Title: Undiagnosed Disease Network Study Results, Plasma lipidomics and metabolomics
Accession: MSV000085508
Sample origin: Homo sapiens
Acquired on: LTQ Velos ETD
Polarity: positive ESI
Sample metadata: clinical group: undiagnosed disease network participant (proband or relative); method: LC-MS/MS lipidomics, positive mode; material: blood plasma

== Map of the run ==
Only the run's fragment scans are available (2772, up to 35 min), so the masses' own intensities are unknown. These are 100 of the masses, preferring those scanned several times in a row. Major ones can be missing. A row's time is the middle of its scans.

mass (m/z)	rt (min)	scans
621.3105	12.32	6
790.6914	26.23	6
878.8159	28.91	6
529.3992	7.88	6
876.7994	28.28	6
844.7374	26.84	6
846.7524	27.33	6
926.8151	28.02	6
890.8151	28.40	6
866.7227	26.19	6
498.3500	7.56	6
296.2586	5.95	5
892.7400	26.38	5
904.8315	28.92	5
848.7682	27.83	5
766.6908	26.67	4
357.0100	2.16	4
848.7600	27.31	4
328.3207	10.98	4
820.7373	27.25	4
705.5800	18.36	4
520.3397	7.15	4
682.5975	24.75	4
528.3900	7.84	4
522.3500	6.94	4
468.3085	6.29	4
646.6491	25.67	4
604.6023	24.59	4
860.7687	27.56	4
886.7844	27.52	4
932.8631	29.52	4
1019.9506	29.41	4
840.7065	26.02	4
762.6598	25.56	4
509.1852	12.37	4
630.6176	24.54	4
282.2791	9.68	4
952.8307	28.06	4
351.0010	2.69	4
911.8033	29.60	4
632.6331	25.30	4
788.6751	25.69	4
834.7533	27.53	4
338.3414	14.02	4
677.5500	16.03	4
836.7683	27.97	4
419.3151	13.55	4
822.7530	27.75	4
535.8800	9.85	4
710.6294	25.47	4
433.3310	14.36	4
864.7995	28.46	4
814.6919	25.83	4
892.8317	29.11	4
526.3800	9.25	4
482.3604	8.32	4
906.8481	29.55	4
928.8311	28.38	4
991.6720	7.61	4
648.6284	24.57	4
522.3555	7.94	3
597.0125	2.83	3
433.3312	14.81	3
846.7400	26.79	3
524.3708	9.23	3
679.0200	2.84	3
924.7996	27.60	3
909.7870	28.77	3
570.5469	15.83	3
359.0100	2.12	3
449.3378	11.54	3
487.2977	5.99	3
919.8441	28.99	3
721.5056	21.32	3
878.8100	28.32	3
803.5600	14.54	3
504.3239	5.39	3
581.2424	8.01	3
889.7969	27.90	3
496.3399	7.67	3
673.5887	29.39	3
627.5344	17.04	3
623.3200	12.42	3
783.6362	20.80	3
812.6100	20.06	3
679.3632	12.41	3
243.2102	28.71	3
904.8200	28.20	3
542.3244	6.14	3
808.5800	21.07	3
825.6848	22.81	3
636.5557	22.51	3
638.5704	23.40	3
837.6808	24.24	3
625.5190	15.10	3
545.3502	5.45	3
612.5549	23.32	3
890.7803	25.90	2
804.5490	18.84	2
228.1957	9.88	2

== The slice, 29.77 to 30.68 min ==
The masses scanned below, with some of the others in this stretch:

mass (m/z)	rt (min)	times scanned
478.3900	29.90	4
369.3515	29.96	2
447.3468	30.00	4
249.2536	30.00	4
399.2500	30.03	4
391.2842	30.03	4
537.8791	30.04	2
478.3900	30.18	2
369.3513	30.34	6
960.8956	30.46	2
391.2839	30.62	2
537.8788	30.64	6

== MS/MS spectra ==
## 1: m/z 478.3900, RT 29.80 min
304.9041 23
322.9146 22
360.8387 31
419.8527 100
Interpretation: Best ion formula, uncertain: C29H52NO4+. This scan alone may not settle the call. Some main peaks are unassigned, so the spectrum may be mixed.

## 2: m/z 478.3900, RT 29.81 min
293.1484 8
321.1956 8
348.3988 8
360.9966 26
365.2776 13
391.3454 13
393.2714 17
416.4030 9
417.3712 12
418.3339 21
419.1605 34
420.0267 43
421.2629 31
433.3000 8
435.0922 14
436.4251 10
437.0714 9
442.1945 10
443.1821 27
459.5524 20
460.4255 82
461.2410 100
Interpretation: Best ion formula, uncertain: C29H52NO4+. This scan alone may not settle the call.

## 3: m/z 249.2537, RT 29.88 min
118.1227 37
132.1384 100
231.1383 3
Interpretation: By mass alone: 132.1384 C7H18NO+, 118.1227 C6H16NO+.

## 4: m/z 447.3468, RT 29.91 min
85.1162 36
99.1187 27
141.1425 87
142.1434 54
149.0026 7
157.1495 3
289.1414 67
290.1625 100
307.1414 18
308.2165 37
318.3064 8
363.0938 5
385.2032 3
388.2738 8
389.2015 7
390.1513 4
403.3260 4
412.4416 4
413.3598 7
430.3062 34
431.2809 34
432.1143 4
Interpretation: Best ion formula, uncertain: C28H47O4+. This scan alone may not settle the call. Some main peaks are unassigned, so the spectrum may be mixed.

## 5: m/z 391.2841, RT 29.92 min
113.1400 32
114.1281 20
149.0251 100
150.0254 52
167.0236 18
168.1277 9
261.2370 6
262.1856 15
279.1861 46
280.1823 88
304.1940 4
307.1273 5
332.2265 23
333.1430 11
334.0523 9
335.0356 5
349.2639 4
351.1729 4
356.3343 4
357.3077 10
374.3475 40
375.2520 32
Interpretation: Best ion formula, uncertain: C24H39O4+. Some main peaks are unassigned, so the spectrum may be mixed.

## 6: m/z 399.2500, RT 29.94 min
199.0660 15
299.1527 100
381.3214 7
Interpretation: The ion is C18H40O7P+. This scan alone may not settle the call. Some main peaks are unassigned, so the spectrum may be mixed.

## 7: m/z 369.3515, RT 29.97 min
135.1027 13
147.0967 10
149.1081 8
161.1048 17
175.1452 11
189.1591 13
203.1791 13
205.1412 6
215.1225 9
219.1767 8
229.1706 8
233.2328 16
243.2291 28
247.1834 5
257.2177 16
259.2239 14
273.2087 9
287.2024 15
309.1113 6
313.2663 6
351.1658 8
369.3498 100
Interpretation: Best ion formula, uncertain: C27H45+. This scan alone may not settle the call. Some main peaks are unassigned, so the spectrum may be mixed.

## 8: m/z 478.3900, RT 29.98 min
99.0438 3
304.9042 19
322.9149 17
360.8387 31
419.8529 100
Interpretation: Best ion formula, uncertain: C29H52NO4+. This scan alone may not settle the call. Some main peaks are unassigned, so the spectrum may be mixed.

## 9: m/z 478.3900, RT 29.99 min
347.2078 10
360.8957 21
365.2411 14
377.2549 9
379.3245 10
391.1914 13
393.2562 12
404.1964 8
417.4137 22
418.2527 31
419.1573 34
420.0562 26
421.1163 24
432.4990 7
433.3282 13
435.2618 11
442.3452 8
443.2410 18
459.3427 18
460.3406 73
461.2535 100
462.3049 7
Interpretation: Best ion formula, uncertain: C29H52NO4+. This scan alone may not settle the call.

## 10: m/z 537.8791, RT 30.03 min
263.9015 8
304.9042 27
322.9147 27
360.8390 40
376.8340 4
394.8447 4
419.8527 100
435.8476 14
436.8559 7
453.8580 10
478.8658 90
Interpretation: Likely inorganic or metal-containing ion.

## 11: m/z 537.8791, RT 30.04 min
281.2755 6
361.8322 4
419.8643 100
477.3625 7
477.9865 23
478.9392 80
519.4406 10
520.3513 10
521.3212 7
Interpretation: Likely inorganic or metal-containing ion.

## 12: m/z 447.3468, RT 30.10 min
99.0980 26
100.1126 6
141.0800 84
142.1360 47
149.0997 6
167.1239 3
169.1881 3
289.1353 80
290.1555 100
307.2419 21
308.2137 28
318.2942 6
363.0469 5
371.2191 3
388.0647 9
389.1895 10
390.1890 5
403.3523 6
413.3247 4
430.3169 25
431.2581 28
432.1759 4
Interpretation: Best ion formula, uncertain: C28H47O4+. This scan alone may not settle the call. Some main peaks are unassigned, so the spectrum may be mixed.

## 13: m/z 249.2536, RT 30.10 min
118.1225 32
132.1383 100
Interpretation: By mass alone: 132.1383 C7H18NO+, 118.1225 C6H16NO+.

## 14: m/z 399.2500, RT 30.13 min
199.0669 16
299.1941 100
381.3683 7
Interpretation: The ion is C18H40O7P+. This scan alone may not settle the call. Some main peaks are unassigned, so the spectrum may be mixed.

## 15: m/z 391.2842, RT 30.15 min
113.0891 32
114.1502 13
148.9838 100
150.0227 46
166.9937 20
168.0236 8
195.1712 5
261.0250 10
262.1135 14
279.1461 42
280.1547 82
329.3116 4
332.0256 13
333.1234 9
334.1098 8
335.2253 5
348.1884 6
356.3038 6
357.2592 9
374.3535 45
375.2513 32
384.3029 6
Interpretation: Best ion formula, uncertain: C24H39O4+. This scan alone may not settle the call. Some main peaks are unassigned, so the spectrum may be mixed.

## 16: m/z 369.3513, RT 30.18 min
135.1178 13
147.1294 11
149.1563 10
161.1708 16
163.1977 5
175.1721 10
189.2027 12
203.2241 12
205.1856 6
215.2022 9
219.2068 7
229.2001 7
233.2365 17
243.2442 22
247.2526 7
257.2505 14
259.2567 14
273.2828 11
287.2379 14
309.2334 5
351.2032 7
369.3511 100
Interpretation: The ion is C27H45+. This scan alone may not settle the call. Some main peaks are unassigned, so the spectrum may be mixed.

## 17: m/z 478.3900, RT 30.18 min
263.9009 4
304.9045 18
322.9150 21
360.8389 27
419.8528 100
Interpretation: Best ion formula, uncertain: C29H52NO4+. This scan alone may not settle the call. Some main peaks are unassigned, so the spectrum may be mixed.

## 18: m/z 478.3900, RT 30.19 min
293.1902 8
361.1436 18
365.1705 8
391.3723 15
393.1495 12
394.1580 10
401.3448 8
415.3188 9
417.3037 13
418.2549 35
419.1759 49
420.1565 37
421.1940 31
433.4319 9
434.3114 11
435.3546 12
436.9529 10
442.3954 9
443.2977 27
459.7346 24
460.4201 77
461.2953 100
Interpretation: Best ion formula, uncertain: C29H52NO4+. This scan alone may not settle the call.

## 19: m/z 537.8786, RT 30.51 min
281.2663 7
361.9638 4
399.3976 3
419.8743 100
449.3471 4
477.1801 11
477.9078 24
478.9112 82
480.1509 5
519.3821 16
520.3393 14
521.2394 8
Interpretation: Likely inorganic or metal-containing ion. This scan alone may not settle the call.

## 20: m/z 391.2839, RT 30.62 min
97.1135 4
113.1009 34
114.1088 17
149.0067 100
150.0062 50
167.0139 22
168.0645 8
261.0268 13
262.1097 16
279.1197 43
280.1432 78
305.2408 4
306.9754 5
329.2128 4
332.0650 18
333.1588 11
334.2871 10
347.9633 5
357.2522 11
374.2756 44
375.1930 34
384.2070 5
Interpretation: The ion is C24H39O4+. This scan alone may not settle the call. Some main peaks are unassigned, so the spectrum may be mixed.

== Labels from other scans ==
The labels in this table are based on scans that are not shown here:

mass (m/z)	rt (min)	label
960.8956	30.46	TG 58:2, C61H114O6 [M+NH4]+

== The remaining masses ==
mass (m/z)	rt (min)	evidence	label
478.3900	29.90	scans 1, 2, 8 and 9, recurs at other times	tentatively C29H52NO4+ (the spectrum may be mixed) (perhaps background, or a peak's tail)
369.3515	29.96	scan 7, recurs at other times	tentatively C27H45+ (the spectrum may be mixed) (perhaps background, or a peak's tail)
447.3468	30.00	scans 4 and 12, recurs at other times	tentatively C28H47O4+ (the spectrum may be mixed) (perhaps background, or a peak's tail)
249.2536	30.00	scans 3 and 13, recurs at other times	unknown (perhaps background, or a peak's tail)
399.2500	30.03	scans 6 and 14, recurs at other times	probably C18H40O7P+ (the spectrum may be mixed) (perhaps background, or a peak's tail)
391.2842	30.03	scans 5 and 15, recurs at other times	tentatively C24H39O4+ (the spectrum may be mixed) (perhaps background, or a peak's tail)
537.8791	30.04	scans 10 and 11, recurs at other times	probably an inorganic or metal-containing ion (perhaps background, or a peak's tail)
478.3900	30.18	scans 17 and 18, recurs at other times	tentatively C29H52NO4+ (the spectrum may be mixed) (perhaps background, or a peak's tail)
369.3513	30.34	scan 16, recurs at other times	probably C27H45+ (the spectrum may be mixed) (perhaps background, or a peak's tail)
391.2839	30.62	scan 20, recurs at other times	probably C24H39O4+ (the spectrum may be mixed) (perhaps background, or a peak's tail)
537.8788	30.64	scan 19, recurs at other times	probably an inorganic or metal-containing ion (perhaps background, or a peak's tail)